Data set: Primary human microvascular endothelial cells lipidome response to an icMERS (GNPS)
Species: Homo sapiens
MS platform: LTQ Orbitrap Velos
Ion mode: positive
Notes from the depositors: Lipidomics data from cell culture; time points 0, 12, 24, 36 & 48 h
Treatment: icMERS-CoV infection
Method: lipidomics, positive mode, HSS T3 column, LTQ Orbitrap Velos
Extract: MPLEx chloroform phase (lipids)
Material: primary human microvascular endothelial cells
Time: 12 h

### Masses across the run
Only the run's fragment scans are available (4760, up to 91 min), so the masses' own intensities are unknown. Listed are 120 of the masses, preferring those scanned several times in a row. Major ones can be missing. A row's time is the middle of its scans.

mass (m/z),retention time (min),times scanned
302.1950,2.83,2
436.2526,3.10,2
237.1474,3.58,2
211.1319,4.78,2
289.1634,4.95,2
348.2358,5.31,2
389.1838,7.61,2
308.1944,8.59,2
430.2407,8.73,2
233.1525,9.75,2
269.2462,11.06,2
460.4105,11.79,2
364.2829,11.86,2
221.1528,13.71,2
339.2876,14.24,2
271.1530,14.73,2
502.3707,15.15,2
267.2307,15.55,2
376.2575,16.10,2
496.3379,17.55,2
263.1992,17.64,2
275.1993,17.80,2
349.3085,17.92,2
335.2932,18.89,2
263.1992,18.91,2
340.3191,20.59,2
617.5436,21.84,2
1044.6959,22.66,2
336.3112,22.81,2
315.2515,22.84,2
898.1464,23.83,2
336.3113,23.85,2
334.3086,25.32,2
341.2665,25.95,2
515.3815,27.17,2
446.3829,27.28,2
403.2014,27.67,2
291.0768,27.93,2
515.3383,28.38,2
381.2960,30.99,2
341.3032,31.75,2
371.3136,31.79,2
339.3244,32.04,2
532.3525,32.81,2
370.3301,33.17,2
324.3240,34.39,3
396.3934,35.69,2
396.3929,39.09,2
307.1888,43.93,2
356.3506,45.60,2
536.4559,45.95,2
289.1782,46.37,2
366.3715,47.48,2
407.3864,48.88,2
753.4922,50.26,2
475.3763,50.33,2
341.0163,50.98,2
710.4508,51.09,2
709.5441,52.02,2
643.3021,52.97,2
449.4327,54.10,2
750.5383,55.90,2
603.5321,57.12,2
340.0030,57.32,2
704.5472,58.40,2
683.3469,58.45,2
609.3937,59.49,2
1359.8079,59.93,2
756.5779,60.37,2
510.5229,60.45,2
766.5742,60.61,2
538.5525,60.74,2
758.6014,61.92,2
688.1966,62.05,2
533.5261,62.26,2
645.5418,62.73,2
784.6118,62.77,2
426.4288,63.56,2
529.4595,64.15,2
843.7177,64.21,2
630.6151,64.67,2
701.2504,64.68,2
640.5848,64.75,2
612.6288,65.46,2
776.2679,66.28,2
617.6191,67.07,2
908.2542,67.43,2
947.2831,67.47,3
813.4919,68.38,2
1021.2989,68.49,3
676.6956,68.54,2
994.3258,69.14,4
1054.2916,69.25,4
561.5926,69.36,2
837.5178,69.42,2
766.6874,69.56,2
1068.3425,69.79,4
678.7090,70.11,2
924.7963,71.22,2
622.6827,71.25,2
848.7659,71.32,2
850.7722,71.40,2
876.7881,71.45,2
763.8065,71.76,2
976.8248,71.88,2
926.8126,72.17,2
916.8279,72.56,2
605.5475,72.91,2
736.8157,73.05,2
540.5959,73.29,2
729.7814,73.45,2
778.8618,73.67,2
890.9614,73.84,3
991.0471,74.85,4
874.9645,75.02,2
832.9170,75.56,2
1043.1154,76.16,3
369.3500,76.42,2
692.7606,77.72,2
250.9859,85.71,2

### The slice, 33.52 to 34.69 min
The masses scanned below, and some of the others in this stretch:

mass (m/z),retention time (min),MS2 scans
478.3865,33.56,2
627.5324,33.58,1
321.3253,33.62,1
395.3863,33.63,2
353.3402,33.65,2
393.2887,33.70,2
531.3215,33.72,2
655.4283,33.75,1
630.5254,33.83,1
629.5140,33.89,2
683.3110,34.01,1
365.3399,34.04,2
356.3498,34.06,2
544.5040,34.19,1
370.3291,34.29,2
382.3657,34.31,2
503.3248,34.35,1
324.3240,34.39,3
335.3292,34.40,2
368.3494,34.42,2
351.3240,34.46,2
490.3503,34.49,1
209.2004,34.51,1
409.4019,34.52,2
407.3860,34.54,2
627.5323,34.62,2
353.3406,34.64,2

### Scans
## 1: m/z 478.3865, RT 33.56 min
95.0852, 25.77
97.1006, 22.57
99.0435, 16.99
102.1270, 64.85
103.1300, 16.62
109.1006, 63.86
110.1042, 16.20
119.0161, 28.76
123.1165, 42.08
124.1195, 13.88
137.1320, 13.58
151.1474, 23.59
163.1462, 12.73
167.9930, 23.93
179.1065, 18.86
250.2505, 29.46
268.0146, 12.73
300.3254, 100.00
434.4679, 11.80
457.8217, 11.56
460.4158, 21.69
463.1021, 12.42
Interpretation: Best ion formula, uncertain: C29H52NO4+.
Peak assignments: 95.0852 C7H11+ | 97.1006 C7H13+ | 99.0435 C5H7O2+ | 102.1270 C6H16N+ | 109.1006 C8H13+ | 123.1165 C9H15+ | 137.1320 C10H17+ | 151.1474 C11H19+ | 179.1065 C11H15O2+ | 300.3254 C19H42NO+ (loss of C10H10O3)

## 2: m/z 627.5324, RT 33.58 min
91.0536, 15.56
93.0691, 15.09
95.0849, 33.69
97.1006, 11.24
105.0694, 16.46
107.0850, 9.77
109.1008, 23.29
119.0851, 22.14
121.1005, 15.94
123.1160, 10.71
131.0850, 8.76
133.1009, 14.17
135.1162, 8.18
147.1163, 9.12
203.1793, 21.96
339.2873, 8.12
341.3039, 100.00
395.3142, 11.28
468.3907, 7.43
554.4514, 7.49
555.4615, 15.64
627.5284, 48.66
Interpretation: Ion C41H71O4+, likely [M+H-H2O]+ of C41H72O5; structure open. Class: Glycerolipids.
Peak assignments: 91.0536 C7H7+ | 93.0691 C7H9+ | 95.0849 C7H11+ | 97.1006 C7H13+ | 105.0694 C8H9+ | 107.0850 C8H11+ | 109.1008 C8H13+ | 119.0851 C9H11+ | 121.1005 C9H13+ | 123.1160 C9H15+ | 131.0850 C10H11+ | 133.1009 C10H13+ | 135.1162 C10H15+ | 147.1163 C11H15+ | 203.1793 C15H23+ | 339.2873 C21H39O3+ | 341.3039 C21H41O3+ | 395.3142 C24H43O4+ | 627.5284 precursor

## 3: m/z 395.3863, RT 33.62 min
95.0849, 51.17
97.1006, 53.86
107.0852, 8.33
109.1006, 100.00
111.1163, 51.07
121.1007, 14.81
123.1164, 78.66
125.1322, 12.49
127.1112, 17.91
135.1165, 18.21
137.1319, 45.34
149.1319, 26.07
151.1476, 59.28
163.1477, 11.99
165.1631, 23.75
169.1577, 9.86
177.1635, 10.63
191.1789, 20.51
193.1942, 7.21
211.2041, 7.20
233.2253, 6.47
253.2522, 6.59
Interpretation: Ion C26H51O2+, likely [M+H]+ of C26H50O2; structure open.
Peak assignments: 95.0849 C7H11+ | 97.1006 C7H13+ | 107.0852 C8H11+ | 109.1006 C8H13+ | 111.1163 C8H15+ | 121.1007 C9H13+ | 123.1164 C9H15+ | 125.1322 C9H17+ | 127.1112 C8H15O+ | 135.1165 C10H15+ | 137.1319 C10H17+ | 149.1319 C11H17+ | 151.1476 C11H19+ | 163.1477 C12H19+ | 165.1631 C12H21+ | 169.1577 C11H21O+ | 177.1635 C13H21+ | 191.1789 C14H23+ | 193.1942 C14H25+ | 211.2041 C14H27O+ (loss of C12H24O) | 253.2522 C17H33O+ (loss of C9H18O)

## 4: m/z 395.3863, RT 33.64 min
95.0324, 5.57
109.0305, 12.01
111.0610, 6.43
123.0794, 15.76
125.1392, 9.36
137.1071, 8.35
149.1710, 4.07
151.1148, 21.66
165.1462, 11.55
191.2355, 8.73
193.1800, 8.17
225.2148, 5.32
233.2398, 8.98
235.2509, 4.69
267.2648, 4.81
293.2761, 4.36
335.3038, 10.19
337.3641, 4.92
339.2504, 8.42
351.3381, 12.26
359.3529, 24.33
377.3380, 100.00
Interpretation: The ion is C26H51O2+. A better scan would help confirm this. Much of the strong signal is not assigned to this ion.

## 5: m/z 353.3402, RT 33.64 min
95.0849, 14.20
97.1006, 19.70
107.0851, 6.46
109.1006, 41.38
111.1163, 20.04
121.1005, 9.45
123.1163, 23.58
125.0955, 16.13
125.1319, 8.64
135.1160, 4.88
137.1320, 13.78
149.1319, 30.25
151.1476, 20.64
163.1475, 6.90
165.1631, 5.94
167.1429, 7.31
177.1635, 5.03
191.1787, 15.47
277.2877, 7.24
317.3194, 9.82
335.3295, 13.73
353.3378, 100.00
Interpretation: Ion C23H45O2+, likely [M+H]+ of C23H44O2; structure open.
Peak assignments: 95.0849 C7H11+ | 97.1006 C7H13+ | 107.0851 C8H11+ | 109.1006 C8H13+ | 111.1163 C8H15+ | 121.1005 C9H13+ | 123.1163 C9H15+ | 125.0955 C8H13O+ | 125.1319 C9H17+ | 135.1160 C10H15+ | 137.1320 C10H17+ | 149.1319 C11H17+ | 151.1476 C11H19+ | 163.1475 C12H19+ | 165.1631 C12H21+ (loss of C11H24O2) | 167.1429 C11H19O+ (loss of C12H26O) | 177.1635 C13H21+ | 191.1787 C14H23+ | 277.2877 C20H37+ (loss of C3H8O2) | 317.3194 C23H41+ (loss of 2 H2O) | 335.3295 C23H43O+ (loss of H2O) | 353.3378 precursor

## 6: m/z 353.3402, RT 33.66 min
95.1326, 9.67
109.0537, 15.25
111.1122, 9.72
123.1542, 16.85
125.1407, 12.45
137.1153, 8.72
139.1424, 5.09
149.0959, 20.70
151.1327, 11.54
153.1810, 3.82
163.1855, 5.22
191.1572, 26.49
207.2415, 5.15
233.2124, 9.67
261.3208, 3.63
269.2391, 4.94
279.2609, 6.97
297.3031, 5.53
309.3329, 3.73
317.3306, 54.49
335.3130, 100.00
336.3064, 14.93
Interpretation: The ion is C23H45O2+. A better scan would help confirm this. Much of the strong signal is not assigned to this ion.

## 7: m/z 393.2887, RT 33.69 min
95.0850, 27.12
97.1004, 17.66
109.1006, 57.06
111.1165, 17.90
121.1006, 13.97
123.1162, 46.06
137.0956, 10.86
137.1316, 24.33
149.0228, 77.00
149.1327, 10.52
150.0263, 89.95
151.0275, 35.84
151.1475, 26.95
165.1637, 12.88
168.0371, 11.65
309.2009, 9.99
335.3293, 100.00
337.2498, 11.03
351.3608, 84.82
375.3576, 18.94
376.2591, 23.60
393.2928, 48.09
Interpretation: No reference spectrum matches. No confident formula. Low-mass fragments fit 165.1637 C12H21+, 151.1475 C11H19+, 149.1327 C11H17+, 137.1316 C10H17+, 123.1162 C9H15+, 121.1006 C9H13+, 111.1165 C8H15+, 109.1006 C8H13+, 97.1004 C7H13+, 95.0850 C7H11+.

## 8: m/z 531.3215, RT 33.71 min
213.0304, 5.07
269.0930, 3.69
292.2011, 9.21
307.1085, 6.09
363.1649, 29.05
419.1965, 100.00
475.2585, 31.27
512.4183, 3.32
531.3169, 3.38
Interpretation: Best ion formula, uncertain: C31H48O5P+.
Peak assignments: 213.0304 C9H10O4P+ | 307.1085 C16H20O4P+ | 419.1965 C23H32O5P+ (loss of C8H16) | 475.2585 C27H40O5P+ (loss of C4H8) | 531.3169 precursor

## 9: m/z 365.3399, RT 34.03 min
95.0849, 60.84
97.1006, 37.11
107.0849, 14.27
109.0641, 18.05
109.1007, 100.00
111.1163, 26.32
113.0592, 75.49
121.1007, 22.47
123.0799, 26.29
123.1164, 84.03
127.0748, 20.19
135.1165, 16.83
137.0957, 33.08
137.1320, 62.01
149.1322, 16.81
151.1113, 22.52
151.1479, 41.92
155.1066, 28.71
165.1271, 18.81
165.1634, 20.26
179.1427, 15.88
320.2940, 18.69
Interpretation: Ion C24H45O2+, likely [M+H]+ of C24H44O2; structure open.
Peak assignments: 95.0849 C7H11+ | 97.1006 C7H13+ | 107.0849 C8H11+ | 109.0641 C7H9O+ | 109.1007 C8H13+ | 111.1163 C8H15+ | 113.0592 C6H9O2+ | 121.1007 C9H13+ | 123.0799 C8H11O+ | 123.1164 C9H15+ | 127.0748 C7H11O2+ | 135.1165 C10H15+ | 137.0957 C9H13O+ | 137.1320 C10H17+ | 149.1322 C11H17+ | 151.1113 C10H15O+ | 151.1479 C11H19+ | 155.1066 C9H15O2+ | 165.1271 C11H17O+ | 165.1634 C12H21+ | 179.1427 C12H19O+ (loss of C12H26O)

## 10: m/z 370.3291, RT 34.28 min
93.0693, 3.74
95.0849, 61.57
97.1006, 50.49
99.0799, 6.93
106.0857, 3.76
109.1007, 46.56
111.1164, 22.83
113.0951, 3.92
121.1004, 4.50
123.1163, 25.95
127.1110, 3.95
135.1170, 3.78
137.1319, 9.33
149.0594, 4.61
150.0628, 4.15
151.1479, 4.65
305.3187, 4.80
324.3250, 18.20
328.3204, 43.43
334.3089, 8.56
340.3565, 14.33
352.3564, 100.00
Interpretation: Ion C22H44NO3+, likely [M+H]+ of C22H43NO3; structure open.
Peak assignments: 95.0849 C7H11+ | 97.1006 C7H13+ | 99.0799 C6H11O+ | 109.1007 C8H13+ | 111.1164 C8H15+ | 121.1004 C9H13+ | 123.1163 C9H15+ | 137.1319 C10H17+ | 151.1479 C11H19+ | 324.3250 C21H42NO+ (loss of CH2O2) | 328.3204 C20H42NO2+ (loss of C2H2O) | 334.3089 C22H40NO+ (loss of 2 H2O)

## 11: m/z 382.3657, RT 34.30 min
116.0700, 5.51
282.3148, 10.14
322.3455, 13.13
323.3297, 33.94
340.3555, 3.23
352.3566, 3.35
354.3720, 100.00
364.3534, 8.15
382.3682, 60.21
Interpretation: Ion C24H48NO2+, likely [M+H]+ of C24H47NO2; structure open.
Peak assignments: 116.0700 C5H10NO2+ | 282.3148 C19H40N+ (loss of C5H8O2) | 322.3455 C22H44N+ (loss of C2H4O2) | 323.3297 C22H43O+ (loss of C2H5NO) | 354.3720 C23H48NO+ (loss of CO) | 382.3682 precursor

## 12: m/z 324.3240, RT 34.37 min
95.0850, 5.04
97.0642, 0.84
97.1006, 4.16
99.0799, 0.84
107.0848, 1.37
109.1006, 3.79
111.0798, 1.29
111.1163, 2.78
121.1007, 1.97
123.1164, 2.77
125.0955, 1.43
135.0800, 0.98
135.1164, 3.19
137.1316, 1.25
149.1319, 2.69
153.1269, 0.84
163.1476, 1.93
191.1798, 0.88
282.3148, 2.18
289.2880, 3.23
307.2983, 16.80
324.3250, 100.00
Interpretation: A weak lead: FA 21:1 amide, C21H41NO, [M+H]+.
Peak assignments: 95.0850 C7H11+ | 97.0642 C6H9O+ | 97.1006 C7H13+ | 99.0799 C6H11O+ | 107.0848 C8H11+ | 109.1006 C8H13+ | 111.0798 C7H11O+ | 111.1163 C8H15+ | 121.1007 C9H13+ | 123.1164 C9H15+ | 125.0955 C8H13O+ (loss of C13H29N) | 135.1164 C10H15+ | 137.1316 C10H17+ (loss of C11H25NO) | 149.1319 C11H17+ | 153.1269 C10H17O+ (loss of C11H25N) | 163.1476 C12H19+ | 282.3148 C19H40N+ (loss of C2H2O) | 289.2880 C21H37+ (loss of H2O + NH3) | 307.2983 C21H39O+ (loss of NH3) | 324.3250 precursor

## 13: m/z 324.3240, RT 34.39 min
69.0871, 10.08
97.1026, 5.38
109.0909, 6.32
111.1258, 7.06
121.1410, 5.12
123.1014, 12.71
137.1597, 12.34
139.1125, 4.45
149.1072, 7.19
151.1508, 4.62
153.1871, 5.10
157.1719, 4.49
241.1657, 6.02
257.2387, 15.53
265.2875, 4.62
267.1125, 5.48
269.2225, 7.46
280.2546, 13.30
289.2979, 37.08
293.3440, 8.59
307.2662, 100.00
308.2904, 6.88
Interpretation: Best ion formula, uncertain: C21H42NO+. A better scan would help confirm this.

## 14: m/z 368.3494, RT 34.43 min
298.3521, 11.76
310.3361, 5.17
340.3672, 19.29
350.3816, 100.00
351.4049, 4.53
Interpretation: Best ion formula, uncertain: C23H46NO2+. This ion alone may not settle the call. Much of the strong signal is not assigned to this ion.

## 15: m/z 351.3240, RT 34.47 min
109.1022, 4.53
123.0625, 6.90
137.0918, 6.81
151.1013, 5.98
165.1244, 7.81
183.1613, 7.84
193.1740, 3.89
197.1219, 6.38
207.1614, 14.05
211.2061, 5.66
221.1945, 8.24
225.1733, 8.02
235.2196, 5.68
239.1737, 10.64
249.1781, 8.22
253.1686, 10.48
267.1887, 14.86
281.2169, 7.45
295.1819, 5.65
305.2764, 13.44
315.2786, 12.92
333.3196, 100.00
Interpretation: The ion is C23H43O2+. A better scan would help confirm this. Much of the strong signal is not assigned to this ion.

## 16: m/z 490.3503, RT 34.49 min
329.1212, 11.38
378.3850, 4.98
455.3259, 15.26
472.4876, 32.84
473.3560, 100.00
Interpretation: Best ion formula, uncertain: C29H48NO5+. A better scan would help confirm this. Much of the strong signal is not assigned to this ion.

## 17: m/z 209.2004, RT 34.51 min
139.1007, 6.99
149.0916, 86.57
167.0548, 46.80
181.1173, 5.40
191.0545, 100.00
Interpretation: The ion is C13H25N2+. A better scan would help confirm this. Much of the strong signal is not assigned to this ion.

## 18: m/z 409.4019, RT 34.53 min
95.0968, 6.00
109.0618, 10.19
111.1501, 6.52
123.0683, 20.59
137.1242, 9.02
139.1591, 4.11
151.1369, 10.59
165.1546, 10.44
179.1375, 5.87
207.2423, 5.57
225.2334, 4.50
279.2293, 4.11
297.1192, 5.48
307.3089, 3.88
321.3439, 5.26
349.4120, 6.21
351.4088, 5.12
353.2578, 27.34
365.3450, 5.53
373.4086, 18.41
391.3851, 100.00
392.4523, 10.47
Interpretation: The ion is C27H53O2+. A better scan would help confirm this. Much of the strong signal is not assigned to this ion.

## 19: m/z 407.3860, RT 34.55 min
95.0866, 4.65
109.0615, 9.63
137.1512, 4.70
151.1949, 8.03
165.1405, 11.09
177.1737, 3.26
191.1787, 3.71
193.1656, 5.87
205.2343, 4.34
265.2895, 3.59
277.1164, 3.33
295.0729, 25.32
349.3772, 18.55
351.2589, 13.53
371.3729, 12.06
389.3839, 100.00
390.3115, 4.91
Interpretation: The ion is C27H51O2+. A better scan would help confirm this. Much of the strong signal is not assigned to this ion.

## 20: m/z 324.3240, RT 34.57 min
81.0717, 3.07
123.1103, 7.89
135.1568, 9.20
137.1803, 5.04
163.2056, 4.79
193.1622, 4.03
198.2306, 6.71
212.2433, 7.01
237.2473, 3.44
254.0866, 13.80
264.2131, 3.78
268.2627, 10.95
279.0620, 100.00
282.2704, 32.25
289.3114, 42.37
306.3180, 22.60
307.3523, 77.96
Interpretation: Best ion formula, uncertain: C21H42NO+. A better scan would help confirm this.

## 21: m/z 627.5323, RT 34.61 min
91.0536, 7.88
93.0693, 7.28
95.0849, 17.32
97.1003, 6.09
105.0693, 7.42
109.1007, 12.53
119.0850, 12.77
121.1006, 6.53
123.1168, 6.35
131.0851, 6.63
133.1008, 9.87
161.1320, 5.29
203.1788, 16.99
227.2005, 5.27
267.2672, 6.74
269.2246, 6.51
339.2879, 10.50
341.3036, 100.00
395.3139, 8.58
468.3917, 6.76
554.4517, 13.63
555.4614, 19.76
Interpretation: Ion C41H71O4+, likely [M+H-H2O]+ of C41H72O5; structure open. Class: Glycerolipids.
Peak assignments: 91.0536 C7H7+ | 93.0693 C7H9+ | 95.0849 C7H11+ | 97.1003 C7H13+ | 105.0693 C8H9+ | 109.1007 C8H13+ | 119.0850 C9H11+ | 121.1006 C9H13+ | 123.1168 C9H15+ | 131.0851 C10H11+ | 133.1008 C10H13+ | 161.1320 C12H17+ | 203.1788 C15H23+ | 227.2005 C14H27O2+ | 267.2672 C18H35O+ | 269.2246 C20H29+ | 339.2879 C21H39O3+ | 341.3036 C21H41O3+ | 395.3139 C24H43O4+

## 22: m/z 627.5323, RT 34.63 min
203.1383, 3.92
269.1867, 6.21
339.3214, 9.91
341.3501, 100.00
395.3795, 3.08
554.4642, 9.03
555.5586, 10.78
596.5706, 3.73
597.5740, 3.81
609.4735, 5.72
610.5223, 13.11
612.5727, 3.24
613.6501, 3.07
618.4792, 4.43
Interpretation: The ion is C41H71O4+. A better scan would help confirm this. Much of the strong signal is not assigned to this ion.

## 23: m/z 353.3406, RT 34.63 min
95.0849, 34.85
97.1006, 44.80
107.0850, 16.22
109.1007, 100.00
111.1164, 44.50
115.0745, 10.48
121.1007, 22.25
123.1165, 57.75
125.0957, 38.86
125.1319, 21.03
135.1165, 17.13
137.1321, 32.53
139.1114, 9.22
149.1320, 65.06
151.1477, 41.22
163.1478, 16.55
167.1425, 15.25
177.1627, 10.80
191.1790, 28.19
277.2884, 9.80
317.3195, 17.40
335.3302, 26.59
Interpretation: Ion C23H45O2+, likely [M+H]+ of C23H44O2; structure open.
Peak assignments: 95.0849 C7H11+ | 97.1006 C7H13+ | 107.0850 C8H11+ | 109.1007 C8H13+ | 111.1164 C8H15+ | 115.0745 C6H11O2+ | 121.1007 C9H13+ | 123.1165 C9H15+ | 125.0957 C8H13O+ | 125.1319 C9H17+ | 135.1165 C10H15+ | 137.1321 C10H17+ | 139.1114 C9H15O+ | 149.1320 C11H17+ | 151.1477 C11H19+ | 163.1478 C12H19+ | 167.1425 C11H19O+ (loss of C12H26O) | 177.1627 C13H21+ | 191.1790 C14H23+ | 277.2884 C20H37+ (loss of C3H8O2) | 317.3195 C23H41+ (loss of 2 H2O) | 335.3302 C23H43O+ (loss of H2O)

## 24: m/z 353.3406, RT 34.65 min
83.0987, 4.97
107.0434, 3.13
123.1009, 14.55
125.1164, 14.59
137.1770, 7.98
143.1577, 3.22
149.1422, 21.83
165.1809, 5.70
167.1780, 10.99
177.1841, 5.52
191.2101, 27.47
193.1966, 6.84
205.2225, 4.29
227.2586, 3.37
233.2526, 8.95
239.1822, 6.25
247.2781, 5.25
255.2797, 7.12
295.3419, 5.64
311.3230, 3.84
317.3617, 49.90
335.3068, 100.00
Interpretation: The ion is C23H45O2+. A better scan would help confirm this. Much of the strong signal is not assigned to this ion.

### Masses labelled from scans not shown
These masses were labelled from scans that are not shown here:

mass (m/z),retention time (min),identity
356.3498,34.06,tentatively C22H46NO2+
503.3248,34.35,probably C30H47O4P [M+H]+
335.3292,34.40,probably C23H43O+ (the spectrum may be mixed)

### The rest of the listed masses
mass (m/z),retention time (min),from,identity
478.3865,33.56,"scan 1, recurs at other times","tentatively C29H52NO4+ (perhaps background, or a peak's tail)"
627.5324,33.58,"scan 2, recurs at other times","probably C41H72O5 [M+H-H2O]+ (perhaps background, or a peak's tail)"
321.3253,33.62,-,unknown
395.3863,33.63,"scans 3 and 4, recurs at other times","probably C26H50O2 [M+H]+ (perhaps background, or a peak's tail)"
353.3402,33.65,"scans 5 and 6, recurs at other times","probably C23H44O2 [M+H]+ (perhaps background, or a peak's tail)"
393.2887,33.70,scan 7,unknown
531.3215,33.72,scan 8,tentatively C31H48O5P+
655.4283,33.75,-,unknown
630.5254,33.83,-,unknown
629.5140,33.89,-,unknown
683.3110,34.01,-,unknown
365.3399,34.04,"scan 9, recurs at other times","probably C24H44O2 [M+H]+ (perhaps background, or a peak's tail)"
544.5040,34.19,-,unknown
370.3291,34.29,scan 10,probably C22H43NO3 [M+H]+
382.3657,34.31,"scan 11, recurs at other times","probably C24H47NO2 [M+H]+ (perhaps background, or a peak's tail)"
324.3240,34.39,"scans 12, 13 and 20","tentatively FA 21:1 amide, C21H41NO [M+H]+, usually a lab contaminant"
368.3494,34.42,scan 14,tentatively C23H46NO2+ (the spectrum may be mixed)
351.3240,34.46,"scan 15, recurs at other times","probably C23H43O2+ (the spectrum may be mixed) (perhaps background, or a peak's tail)"
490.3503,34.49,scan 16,tentatively C29H48NO5+ (the spectrum may be mixed)
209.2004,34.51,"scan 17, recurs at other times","probably C13H25N2+ (the spectrum may be mixed) (perhaps background, or a peak's tail)"
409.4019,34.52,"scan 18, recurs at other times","probably C27H53O2+ (the spectrum may be mixed) (perhaps background, or a peak's tail)"
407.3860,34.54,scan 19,probably C27H51O2+ (the spectrum may be mixed)
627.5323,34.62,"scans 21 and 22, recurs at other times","probably C41H72O5 [M+H-H2O]+ (perhaps background, or a peak's tail)"
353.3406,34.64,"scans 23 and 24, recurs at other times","probably C23H44O2 [M+H]+ (perhaps background, or a peak's tail)"